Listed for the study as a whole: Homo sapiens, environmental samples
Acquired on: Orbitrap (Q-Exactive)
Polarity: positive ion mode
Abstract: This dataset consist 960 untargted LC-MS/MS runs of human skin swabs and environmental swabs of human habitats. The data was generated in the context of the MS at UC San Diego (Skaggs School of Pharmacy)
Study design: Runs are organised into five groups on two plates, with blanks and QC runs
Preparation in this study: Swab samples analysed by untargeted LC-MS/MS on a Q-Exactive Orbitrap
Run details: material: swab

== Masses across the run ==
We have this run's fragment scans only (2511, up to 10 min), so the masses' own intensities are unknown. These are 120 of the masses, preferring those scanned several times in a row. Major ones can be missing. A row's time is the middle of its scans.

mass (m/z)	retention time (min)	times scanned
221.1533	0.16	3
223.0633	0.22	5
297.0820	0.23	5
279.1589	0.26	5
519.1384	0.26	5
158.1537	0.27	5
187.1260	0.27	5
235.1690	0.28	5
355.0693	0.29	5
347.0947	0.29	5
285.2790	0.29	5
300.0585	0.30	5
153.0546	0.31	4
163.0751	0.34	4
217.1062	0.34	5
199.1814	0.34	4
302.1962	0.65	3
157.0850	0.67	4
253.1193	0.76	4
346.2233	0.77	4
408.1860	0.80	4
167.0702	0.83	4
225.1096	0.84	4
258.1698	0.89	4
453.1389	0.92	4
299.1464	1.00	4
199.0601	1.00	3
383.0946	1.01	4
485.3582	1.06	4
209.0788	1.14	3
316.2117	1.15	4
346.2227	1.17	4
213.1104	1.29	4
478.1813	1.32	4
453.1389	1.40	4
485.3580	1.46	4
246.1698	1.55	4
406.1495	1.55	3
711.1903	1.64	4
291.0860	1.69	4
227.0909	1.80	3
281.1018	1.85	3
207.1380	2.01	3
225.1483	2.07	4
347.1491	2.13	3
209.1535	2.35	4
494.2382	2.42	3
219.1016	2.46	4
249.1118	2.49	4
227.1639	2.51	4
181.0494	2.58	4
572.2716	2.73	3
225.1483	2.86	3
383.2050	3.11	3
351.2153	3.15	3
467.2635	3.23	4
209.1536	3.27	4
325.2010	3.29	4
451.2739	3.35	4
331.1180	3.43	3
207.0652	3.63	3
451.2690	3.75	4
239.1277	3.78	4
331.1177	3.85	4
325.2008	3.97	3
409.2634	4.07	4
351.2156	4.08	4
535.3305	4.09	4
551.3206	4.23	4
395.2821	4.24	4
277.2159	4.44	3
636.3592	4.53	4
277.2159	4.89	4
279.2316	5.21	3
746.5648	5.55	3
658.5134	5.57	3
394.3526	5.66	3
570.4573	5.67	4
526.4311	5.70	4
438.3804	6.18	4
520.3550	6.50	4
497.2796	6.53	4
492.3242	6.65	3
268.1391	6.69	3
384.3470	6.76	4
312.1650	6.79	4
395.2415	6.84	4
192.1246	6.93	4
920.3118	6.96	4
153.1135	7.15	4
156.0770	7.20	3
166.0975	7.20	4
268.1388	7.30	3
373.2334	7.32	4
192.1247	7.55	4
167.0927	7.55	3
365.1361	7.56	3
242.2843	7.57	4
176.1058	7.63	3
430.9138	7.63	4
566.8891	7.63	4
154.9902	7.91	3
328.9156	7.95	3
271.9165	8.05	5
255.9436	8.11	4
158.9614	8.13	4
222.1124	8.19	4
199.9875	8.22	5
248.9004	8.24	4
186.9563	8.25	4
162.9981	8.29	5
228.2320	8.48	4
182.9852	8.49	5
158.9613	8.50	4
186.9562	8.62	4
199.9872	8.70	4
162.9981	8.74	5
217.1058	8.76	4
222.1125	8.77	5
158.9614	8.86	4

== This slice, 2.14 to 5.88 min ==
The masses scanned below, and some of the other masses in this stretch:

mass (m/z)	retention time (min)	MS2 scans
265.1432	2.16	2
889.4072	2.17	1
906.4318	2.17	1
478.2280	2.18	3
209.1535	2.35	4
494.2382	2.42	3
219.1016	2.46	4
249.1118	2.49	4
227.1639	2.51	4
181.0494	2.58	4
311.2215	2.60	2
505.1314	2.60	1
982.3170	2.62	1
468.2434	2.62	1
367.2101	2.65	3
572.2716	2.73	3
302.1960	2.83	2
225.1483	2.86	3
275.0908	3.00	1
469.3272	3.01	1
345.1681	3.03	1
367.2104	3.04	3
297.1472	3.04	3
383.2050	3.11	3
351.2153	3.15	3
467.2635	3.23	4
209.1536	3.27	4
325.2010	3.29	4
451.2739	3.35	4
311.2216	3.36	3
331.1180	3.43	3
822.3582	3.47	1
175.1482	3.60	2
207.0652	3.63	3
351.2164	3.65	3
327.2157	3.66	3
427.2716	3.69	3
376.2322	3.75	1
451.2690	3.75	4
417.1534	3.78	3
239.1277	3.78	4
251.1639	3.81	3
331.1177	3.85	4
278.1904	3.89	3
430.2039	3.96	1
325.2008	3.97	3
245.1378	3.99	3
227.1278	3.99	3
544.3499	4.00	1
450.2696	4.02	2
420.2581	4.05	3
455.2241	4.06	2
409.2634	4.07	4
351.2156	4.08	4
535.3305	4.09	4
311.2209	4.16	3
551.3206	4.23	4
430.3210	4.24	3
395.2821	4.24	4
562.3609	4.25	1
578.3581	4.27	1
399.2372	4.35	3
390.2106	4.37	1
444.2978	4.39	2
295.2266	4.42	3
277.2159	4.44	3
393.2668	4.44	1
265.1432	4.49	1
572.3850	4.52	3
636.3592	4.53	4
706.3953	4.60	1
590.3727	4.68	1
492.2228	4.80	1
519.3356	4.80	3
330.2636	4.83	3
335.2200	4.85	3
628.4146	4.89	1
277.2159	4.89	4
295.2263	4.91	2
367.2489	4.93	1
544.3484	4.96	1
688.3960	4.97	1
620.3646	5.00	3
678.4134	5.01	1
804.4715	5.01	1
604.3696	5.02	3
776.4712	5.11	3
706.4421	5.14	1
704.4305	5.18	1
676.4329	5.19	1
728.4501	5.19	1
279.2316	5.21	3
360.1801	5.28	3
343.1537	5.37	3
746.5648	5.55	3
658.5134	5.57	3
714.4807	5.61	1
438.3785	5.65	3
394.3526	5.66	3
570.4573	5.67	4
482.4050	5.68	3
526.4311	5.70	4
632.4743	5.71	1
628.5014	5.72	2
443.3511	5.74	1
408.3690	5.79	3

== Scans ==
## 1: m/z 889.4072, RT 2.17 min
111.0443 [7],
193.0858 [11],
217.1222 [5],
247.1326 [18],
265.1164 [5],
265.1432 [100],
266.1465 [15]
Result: [2M+H]+ of C21H32O10; a weak lead is dihydrophaseic acid 4-O-glucoside, CC(C=CC1(O)C2(C)COC1(C)CC(OC1OC(CO)C(O)C(O)C1O)C2)=CC(=O)O or something close to it. Another ion of the same compound would help confirm this. Confidence 0.57.
Peak formulas, by exact mass:
111.0443 C6H7O2+
193.0858 C11H13O3+
217.1222 C14H17O2+
247.1326 C15H19O3+
265.1432 C15H21O4+

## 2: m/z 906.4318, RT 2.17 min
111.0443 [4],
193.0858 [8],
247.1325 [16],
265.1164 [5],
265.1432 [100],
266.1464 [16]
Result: Elutes with scan 1, and the two masses fit one molecule, C21H32O10, as [2M+H]+ there and [2M+NH4]+ here. [2M+NH4]+ of C21H32O10; a weak lead is dihydrophaseic acid 4-O-glucoside, CC(C=CC1(O)C2(C)COC1(C)CC(OC1OC(CO)C(O)C(O)C1O)C2)=CC(=O)O or something close to it. Confidence 0.66. Likely class: Prenol lipids. Another ion of the same compound would help confirm this.
Peak formulas, by exact mass:
111.0443 C6H7O2+
193.0858 C11H13O3+
247.1325 C15H19O3+
265.1432 C15H21O4+

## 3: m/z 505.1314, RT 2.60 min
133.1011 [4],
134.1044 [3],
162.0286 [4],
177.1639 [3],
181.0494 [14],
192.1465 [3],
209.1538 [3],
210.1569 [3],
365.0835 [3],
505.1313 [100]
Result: [M+Na]+ of C22H26O12; a weak lead is 4-Hydroxy-2-methoxyphenol 1-O-(6-O-syringoyl)glucoside, COc1cc(O)ccc1OC1OC(COC(=O)c2cc(OC)c(O)c(OC)c2)C(O)C(O)C1O or something close to it. Confidence 0.52. Likely class: Tannins.
Chance of each structure for C22H26O12 [M+Na]+:
4-Hydroxy-2-methoxyphenol 1-O-(6-O-syringoyl)glucoside, COc1cc(O)ccc1OC1OC(COC(=O)c2cc(OC)c(O)c(OC)c2)C(O)C(O)C1O (0.27)
COc1cc(OC2OC(COC(=O)c3cc(OC)c(O)c(OC)c3)C(O)C(O)C2O)ccc1O (0.13)
other (0.60)
Peak formulas, by exact mass:
162.0286 C7H7NaO3+•
177.1639 C13H21+
181.0494 C9H9O4+
209.1538 C13H21O2+
365.0835 C15H18NaO9+
505.1313 precursor

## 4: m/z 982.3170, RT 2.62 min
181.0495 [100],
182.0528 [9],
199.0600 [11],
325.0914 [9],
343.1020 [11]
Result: Elutes with scan 3, and together they fit one molecule, C22H26O12, as [M+Na]+ there and [2M+NH4]+ here. [2M+NH4]+ of C22H26O12; a weak lead is 4-Hydroxy-2-methoxyphenol 1-O-(6-O-syringoyl)glucoside, COc1cc(O)ccc1OC1OC(COC(=O)c2cc(OC)c(O)c(OC)c2)C(O)C(O)C1O or something close to it. Another ion of the same compound would help confirm this. Confidence 0.52.
Peak formulas, by exact mass:
181.0495 C9H9O4+
199.0600 C9H11O5+
325.0914 C15H17O8+
343.1020 C15H19O9+

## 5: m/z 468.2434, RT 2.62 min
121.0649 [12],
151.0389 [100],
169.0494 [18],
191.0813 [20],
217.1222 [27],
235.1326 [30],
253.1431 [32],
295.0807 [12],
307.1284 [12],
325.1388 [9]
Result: Likely formula C20H34O11 ([M+NH4]+, ion C20H38NO11+). Confidence 0.77.
Peak formulas, by exact mass:
121.0649 C8H9O+
151.0389 C8H7O3+
169.0494 C8H9O4+
217.1222 C14H17O2+
235.1326 C14H19O3+
253.1431 C14H21O4+

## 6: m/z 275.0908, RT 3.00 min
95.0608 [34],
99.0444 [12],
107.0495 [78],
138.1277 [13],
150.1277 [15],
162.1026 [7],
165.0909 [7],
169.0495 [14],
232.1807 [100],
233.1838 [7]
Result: The ion is C15H15O5+. Some main peaks are unassigned, so the spectrum may be mixed.

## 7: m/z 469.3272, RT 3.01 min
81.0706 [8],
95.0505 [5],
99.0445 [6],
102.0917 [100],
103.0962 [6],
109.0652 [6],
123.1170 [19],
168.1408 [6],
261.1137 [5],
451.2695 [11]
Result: By mass alone: 123.1170 C9H15+, 109.0652 C7H9O+, 102.0917 C5H12NO+, 99.0445 C5H7O2+. Formula candidates: C25H45N2O6+, score 0.33.

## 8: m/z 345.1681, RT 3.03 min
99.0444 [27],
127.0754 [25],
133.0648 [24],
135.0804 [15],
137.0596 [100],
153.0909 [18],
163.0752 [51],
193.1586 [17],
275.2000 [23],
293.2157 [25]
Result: Likely formula C20H24O5 ([M+H]+, ion C20H25O5+). Confidence 0.90.
Peak formulas, by exact mass:
99.0444 C5H7O2+
127.0754 C7H11O2+
133.0648 C9H9O+
137.0596 C8H9O2+
163.0752 C10H11O2+
193.1586 C13H21O+

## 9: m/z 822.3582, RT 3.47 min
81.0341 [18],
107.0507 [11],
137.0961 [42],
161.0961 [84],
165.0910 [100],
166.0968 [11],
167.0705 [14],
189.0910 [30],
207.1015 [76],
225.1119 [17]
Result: By mass alone: 137.0961 C9H13O+, 81.0341 C5H5O+.

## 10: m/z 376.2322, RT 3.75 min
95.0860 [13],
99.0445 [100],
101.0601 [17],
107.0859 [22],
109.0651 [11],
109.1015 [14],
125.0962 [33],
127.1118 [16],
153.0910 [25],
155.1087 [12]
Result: Formula candidates: C18H34NO7+, score 0.79. Under C18H34NO7+: assigned ions: 127.1118 C8H15O+, 109.1015 C8H13+, 109.0651 C7H9O+, 107.0859 C8H11+, 101.0601 C5H9O2+, 99.0445 C5H7O2+, 95.0860 C7H11+.

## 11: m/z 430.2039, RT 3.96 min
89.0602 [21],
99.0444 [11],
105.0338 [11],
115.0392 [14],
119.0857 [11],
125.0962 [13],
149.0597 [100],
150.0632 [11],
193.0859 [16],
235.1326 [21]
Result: By mass alone: 119.0857 C9H11+, 115.0392 C5H7O3+, 99.0444 C5H7O2+, 89.0602 C4H9O2+. Formula candidates: C24H32NO4S+, score 0.48; C18H33NNaO9+, score 0.09.

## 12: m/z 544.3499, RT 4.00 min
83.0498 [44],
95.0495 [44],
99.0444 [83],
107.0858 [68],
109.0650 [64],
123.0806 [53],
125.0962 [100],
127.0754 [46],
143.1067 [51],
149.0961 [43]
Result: Tentative composition C28H50NO9+. Confidence 0.81.
Peak formulas, by exact mass:
83.0498 C5H7O+
95.0495 C6H7O+
99.0444 C5H7O2+
107.0858 C8H11+
109.0650 C7H9O+
127.0754 C7H11O2+
143.1067 C8H15O2+

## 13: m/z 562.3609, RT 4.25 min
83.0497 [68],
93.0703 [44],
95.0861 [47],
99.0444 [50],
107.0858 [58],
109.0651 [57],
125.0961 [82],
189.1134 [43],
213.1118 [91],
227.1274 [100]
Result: By mass alone: 109.0651 C7H9O+, 107.0858 C8H11+, 99.0444 C5H7O2+, 95.0861 C7H11+, 93.0703 C7H9+, 83.0497 C5H7O+. Formula candidates: C27H53N3O7P+, score 0.10.

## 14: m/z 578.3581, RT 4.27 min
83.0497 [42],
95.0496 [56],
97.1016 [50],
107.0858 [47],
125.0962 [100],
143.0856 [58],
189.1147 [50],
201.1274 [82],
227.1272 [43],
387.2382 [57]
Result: By mass alone: 143.0856 C11H11+, 107.0858 C8H11+, 97.1016 C7H13+, 95.0496 C6H7O+, 83.0497 C5H7O+.

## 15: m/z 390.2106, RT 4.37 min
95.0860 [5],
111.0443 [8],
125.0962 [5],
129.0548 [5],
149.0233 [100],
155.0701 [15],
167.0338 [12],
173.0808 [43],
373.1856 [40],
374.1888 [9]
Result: Likely formula C18H28O8 ([M+NH4]+, ion C18H32NO8+). Confidence 0.94.
Peak formulas, by exact mass:
95.0860 C7H11+
111.0443 C6H7O2+
129.0548 C6H9O3+
149.0233 C8H5O3+
155.0701 C8H11O3+
167.0338 C8H7O4+
173.0808 C8H13O4+
373.1856 C18H29O8+ loss of NH3

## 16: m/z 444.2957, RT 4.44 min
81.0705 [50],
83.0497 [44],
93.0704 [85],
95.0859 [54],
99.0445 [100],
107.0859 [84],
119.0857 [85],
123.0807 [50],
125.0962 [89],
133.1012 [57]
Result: Likely formula C23H38O7 ([M+NH4]+, ion C23H42NO7+). Confidence 0.92.
Peak formulas, by exact mass:
81.0705 C6H9+
83.0497 C5H7O+
93.0704 C7H9+
95.0859 C7H11+
99.0445 C5H7O2+
107.0859 C8H11+
119.0857 C9H11+

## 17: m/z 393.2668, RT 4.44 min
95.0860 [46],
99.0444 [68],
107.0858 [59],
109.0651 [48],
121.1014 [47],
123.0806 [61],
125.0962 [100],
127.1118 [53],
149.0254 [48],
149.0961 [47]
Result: The ion is best explained as C20H41O5S+.
Peak formulas, by exact mass:
95.0860 C7H11+
99.0444 C5H7O2+
107.0858 C8H11+
109.0651 C7H9O+
127.1118 C8H15O+

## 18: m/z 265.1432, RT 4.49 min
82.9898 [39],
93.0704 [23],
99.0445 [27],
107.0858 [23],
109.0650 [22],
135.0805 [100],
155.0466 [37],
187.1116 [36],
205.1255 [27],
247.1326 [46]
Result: Likely formula C15H20O4 ([M+H]+, ion C15H21O4+). Confidence 0.78.
Peak formulas, by exact mass:
93.0704 C7H9+
99.0445 C5H7O2+
107.0858 C8H11+
109.0650 C7H9O+
187.1116 C13H15O+ loss of C2H6O3
247.1326 C15H19O3+ loss of H2O

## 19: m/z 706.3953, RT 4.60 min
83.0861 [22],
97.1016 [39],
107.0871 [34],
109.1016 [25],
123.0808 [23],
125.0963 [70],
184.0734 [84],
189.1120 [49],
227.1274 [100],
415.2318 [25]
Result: By mass alone: 109.1016 C8H13+, 97.1016 C7H13+, 83.0861 C6H11+.

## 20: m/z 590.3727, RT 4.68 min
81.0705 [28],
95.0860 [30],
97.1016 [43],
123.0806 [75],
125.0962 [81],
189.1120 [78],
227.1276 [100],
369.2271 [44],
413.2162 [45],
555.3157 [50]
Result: By mass alone: 97.1016 C7H13+, 95.0860 C7H11+, 81.0705 C6H9+.

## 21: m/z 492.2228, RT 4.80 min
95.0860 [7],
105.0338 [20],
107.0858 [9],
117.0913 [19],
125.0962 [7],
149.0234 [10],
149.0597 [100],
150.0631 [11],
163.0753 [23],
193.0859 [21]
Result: Likely formula C25H30O9 ([M+NH4]+, ion C25H34NO9+). Confidence 0.85. Likely class: Benzene and substituted derivatives. A better scan would help confirm this.
Peak formulas, by exact mass:
95.0860 C7H11+
105.0338 C7H5O+
107.0858 C8H11+
117.0913 C6H13O2+
149.0234 C8H5O3+
149.0597 C9H9O2+
163.0753 C10H11O2+
193.0859 C11H13O3+

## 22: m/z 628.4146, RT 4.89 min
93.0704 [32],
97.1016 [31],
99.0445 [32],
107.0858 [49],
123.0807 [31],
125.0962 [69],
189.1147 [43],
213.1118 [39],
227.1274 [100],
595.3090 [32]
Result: By mass alone: 107.0858 C8H11+, 99.0445 C5H7O2+, 97.1016 C7H13+, 93.0704 C7H9+.

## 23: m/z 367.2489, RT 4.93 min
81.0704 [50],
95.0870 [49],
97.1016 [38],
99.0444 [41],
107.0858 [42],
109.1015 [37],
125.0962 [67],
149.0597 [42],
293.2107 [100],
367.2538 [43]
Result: Tentative composition C21H35O5+. Confidence 0.85.
Peak formulas, by exact mass:
81.0704 C6H9+
97.1016 C7H13+
99.0444 C5H7O2+
107.0858 C8H11+
109.1015 C8H13+
149.0597 C9H9O2+
293.2107 C18H29O3+ loss of C3H6O2

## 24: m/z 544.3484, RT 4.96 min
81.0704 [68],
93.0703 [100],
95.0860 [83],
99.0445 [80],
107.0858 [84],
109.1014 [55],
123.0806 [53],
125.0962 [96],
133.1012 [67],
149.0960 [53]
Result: Tentative composition C28H50NO9+. A better scan would help confirm this. Confidence 0.79.
Peak formulas, by exact mass:
81.0704 C6H9+
93.0703 C7H9+
95.0860 C7H11+
99.0445 C5H7O2+
107.0858 C8H11+
109.1014 C8H13+

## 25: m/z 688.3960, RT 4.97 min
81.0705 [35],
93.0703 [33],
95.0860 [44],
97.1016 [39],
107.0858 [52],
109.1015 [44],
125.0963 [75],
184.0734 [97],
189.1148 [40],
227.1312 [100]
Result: phosphatidylcholine; PC 30:9; C38H58NO8P; [M+H]+.
Peak formulas, by exact mass:
81.0705 C6H9+
93.0703 C7H9+
95.0860 C7H11+
97.1016 C7H13+
107.0858 C8H11+
109.1015 C8H13+
184.0734 C5H15NO4P+
189.1148 C12H15NO+•
227.1312 C15H17NO+•

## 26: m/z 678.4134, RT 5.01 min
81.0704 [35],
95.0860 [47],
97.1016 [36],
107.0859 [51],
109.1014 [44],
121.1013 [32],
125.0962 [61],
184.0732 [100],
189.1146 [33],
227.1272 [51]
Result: The ion is best explained as C37H61NO8P+.
Peak formulas, by exact mass:
81.0704 C6H9+
95.0860 C7H11+
97.1016 C7H13+
107.0859 C8H11+
109.1014 C8H13+
184.0732 C5H15NO4P+
189.1146 C12H15NO+•
227.1272 C12H19O4+

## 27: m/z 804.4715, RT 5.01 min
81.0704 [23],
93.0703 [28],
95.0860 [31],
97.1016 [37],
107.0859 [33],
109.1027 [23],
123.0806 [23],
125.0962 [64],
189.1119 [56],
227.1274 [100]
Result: By mass alone: 107.0859 C8H11+, 97.1016 C7H13+, 95.0860 C7H11+, 93.0703 C7H9+, 81.0704 C6H9+.

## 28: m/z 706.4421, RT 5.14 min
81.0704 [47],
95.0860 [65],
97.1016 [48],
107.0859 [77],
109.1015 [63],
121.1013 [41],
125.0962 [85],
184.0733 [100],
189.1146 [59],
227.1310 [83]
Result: Formula only (level 4): ion C39H65NO8P+; adduct uncertain.
Peak formulas, by exact mass:
81.0704 C6H9+
95.0860 C7H11+
97.1016 C7H13+
107.0859 C8H11+
109.1015 C8H13+
184.0733 C5H15NO4P+
189.1146 C12H15NO+•
227.1310 C15H17NO+•

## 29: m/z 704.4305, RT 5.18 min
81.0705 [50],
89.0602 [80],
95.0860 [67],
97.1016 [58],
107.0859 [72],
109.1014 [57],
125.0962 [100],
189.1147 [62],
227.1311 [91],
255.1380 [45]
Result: By mass alone: 109.1014 C8H13+, 107.0859 C8H11+, 97.1016 C7H13+, 95.0860 C7H11+, 89.0602 C4H9O2+, 81.0705 C6H9+.

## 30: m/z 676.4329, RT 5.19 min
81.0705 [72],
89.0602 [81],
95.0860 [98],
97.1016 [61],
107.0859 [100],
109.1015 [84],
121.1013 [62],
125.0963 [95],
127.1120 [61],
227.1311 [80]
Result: By mass alone: 127.1120 C8H15O+, 109.1015 C8H13+, 107.0859 C8H11+, 97.1016 C7H13+, 95.0860 C7H11+, 89.0602 C4H9O2+, 81.0705 C6H9+.

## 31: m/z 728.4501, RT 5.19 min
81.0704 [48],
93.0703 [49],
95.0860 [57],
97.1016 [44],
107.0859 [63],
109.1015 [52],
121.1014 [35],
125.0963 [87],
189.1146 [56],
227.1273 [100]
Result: Formula candidates: C38H67NO10P+, score 0.69. Top candidate: [M+H]+ of C38H66NO10P. Under C38H67NO10P+: assigned ions: 227.1273 C12H19O4+, 109.1015 C8H13+, 107.0859 C8H11+, 97.1016 C7H13+, 95.0860 C7H11+, 93.0703 C7H9+, 81.0704 C6H9+.

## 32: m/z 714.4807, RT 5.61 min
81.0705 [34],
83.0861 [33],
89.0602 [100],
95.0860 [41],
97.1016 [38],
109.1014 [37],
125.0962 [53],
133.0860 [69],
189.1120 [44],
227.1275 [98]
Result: By mass alone: 109.1014 C8H13+, 97.1016 C7H13+, 95.0860 C7H11+, 89.0602 C4H9O2+, 83.0861 C6H11+, 81.0705 C6H9+. Formula candidates: C38H68NO11+, score 0.15.

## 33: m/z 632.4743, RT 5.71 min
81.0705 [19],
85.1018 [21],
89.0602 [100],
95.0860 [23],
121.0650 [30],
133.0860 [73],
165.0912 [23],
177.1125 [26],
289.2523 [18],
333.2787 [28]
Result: Likely formula C34H62O9 ([M+NH4]+, ion C34H66NO9+). Confidence 0.92.
Peak formulas, by exact mass:
81.0705 C6H9+
85.1018 C6H13+
95.0860 C7H11+
121.0650 C8H9O+
165.0912 C10H13O2+
289.2523 C20H33O+
333.2787 C22H37O2+

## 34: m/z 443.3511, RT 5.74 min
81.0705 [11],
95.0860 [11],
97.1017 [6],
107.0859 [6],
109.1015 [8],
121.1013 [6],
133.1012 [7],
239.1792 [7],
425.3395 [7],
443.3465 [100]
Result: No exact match. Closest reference: cholestan-6-oxo-3,5-diol (LMST01010126), CC(C)CCCC(C)C1CCC2C3CC(=O)C4(O)CC(O)CCC4(C)C3CCC12C ([M+H-H2O]+ 401.3414), shifted by +42.0106 (+C2H2O). That gives C29H47O3+. The formula is firmer than the structure.
Peak formulas, by exact mass:
81.0705 C6H9+
95.0860 C7H11+
97.1017 C7H13+
107.0859 C8H11+
109.1015 C8H13+

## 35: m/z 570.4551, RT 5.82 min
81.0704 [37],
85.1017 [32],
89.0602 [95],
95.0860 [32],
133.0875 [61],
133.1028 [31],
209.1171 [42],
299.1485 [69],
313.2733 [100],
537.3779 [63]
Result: Tentative composition C29H64NO9+. Confidence 0.53.
Chance of each structure for C29H60O9 [M+NH4]+:
CCCCCCCCCCCCCOCCOCCOCCOCCOCCOCCOCCOCCO (0.24)
other (0.76)
Peak formulas, by exact mass:
81.0704 C6H9+
85.1017 C6H13+
89.0602 C4H9O2+
95.0860 C7H11+
209.1171 C12H17O3+
313.2733 C19H37O3+

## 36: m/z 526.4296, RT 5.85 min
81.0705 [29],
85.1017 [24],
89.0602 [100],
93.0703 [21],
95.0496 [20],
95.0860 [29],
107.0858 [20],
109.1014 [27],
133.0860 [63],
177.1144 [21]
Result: Tentative composition C27H60NO8+. A better scan would help confirm this. Confidence 0.75.
Peak formulas, by exact mass:
81.0705 C6H9+
85.1017 C6H13+
93.0703 C7H9+
95.0496 C6H7O+
95.0860 C7H11+
107.0858 C8H11+
109.1014 C8H13+

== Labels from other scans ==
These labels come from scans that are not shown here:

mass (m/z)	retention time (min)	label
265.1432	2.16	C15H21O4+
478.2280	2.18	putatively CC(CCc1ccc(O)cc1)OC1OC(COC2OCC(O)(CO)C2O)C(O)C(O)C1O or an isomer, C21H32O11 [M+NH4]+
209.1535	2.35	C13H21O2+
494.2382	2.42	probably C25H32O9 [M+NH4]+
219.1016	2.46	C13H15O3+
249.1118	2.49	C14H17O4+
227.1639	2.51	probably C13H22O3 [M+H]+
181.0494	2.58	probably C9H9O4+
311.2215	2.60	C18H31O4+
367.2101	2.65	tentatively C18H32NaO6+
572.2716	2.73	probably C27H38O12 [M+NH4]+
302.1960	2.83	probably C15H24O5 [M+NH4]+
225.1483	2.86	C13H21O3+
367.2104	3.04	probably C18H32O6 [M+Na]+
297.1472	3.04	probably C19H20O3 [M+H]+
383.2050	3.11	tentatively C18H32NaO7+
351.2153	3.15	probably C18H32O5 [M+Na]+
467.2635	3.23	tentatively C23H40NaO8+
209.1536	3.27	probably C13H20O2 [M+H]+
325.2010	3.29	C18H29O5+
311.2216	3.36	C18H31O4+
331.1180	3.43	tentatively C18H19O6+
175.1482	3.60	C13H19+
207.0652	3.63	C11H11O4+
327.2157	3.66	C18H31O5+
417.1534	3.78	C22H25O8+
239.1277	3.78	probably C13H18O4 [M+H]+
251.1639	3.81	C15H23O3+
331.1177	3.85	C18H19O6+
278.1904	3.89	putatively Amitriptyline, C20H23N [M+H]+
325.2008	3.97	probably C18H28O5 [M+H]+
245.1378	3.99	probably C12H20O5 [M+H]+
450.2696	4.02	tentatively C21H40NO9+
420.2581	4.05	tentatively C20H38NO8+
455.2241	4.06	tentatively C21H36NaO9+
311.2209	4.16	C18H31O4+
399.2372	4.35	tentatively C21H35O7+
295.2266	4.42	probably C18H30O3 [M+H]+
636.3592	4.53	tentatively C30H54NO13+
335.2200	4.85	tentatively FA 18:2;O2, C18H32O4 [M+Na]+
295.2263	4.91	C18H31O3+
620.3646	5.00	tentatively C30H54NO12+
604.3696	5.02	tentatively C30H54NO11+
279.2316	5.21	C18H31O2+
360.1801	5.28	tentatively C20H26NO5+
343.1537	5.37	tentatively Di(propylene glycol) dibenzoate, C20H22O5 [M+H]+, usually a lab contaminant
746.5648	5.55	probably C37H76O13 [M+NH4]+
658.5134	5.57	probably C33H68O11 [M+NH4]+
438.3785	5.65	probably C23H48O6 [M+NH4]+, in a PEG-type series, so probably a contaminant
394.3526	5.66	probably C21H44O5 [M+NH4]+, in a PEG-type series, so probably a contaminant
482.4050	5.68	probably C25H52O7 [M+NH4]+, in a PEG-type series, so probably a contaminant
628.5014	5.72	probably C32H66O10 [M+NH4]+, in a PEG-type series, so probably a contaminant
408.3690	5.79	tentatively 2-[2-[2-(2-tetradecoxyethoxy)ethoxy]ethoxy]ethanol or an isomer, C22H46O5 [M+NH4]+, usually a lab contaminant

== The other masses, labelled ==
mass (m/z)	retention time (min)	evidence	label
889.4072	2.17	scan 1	tentatively dihydrophaseic acid 4-O-glucoside or an isomer, C21H32O10 [2M+H]+
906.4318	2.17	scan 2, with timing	probably [2M+NH4]+ of the molecule that gives 889.4072 (tentatively dihydrophaseic acid 4-O-glucoside or an isomer)
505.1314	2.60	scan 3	tentatively 4-Hydroxy-2-methoxyphenol 1-O-(6-O-syringoyl)glucoside or an isomer, C22H26O12 [M+Na]+
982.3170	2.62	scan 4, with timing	probably [2M+NH4]+ of the molecule that gives 505.1314 (C22H26O12)
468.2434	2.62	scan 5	probably C20H34O11 [M+NH4]+
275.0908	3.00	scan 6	probably C15H15O5+ (the spectrum may be mixed)
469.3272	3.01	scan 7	not assigned
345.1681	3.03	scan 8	probably C20H24O5 [M+H]+
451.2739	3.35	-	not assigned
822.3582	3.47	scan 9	not assigned
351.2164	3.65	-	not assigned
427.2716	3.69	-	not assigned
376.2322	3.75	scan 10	not assigned
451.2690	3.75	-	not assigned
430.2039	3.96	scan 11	not assigned
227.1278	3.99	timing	probably [M+H-H2O]+ of the molecule that gives 245.1378 (C12H20O5)
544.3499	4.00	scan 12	tentatively C28H50NO9+
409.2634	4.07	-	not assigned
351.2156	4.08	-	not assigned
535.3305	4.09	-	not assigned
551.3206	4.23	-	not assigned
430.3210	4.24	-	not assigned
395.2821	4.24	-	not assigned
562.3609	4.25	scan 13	not assigned
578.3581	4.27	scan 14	not assigned
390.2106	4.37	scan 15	probably C18H28O8 [M+NH4]+
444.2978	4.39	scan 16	probably C23H38O7 [M+NH4]+
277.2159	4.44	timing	probably [M+H-H2O]+ of the molecule that gives 295.2266 (C18H30O3)
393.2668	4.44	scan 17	C20H41O5S+
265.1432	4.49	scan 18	probably C15H20O4 [M+H]+
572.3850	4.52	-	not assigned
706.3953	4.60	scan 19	not assigned
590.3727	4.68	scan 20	not assigned
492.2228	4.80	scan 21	probably C25H30O9 [M+NH4]+
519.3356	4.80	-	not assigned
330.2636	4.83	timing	probably [M+NH4]+ of the molecule that gives 335.2200 (tentatively FA 18:2;O2)
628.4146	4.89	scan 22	not assigned
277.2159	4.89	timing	probably [M+H-2H2O]+ of the molecule that gives 335.2200 (tentatively FA 18:2;O2)
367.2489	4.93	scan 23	tentatively C21H35O5+
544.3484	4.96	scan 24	tentatively C28H50NO9+
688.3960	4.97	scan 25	PC 30:9, C38H58NO8P [M+H]+
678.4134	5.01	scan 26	C37H61NO8P+
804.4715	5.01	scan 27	not assigned
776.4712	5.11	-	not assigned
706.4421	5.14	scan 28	C39H65NO8P+
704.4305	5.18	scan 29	not assigned
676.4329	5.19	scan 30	not assigned
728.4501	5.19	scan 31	not assigned
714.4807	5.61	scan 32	not assigned
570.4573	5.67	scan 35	tentatively C29H64NO9+, in a PEG-type series, so probably a contaminant
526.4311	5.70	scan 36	tentatively C27H60NO8+, in a PEG-type series, so probably a contaminant
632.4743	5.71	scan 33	probably C34H62O9 [M+NH4]+
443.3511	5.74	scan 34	C29H47O3+

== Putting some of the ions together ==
- At 2.17 min, 2 masses probably come from one molecule, tentatively dihydrophaseic acid 4-O-glucoside or an isomer (C21H32O10): 889.4072 [2M+H]+ and 906.4318 [2M+NH4]+.
- At 2.60 min, 2 masses probably come from one molecule, tentatively 4-Hydroxy-2-methoxyphenol 1-O-(6-O-syringoyl)glucoside or an isomer (C22H26O12): 505.1314 [M+Na]+ and 982.3170 [2M+NH4]+.
- At 3.99 min, 2 masses probably come from one molecule, C12H20O5: 245.1378 [M+H]+ and 227.1278 [M+H-H2O]+.
- At 4.42 min, 2 masses probably come from one molecule, C18H30O3: 295.2266 [M+H]+ and 277.2159 [M+H-H2O]+.
- At 4.85 min, 3 masses probably come from one molecule, tentatively FA 18:2;O2 (C18H32O4): 335.2200 [M+Na]+, 330.2636 [M+NH4]+ and 277.2159 [M+H-2H2O]+.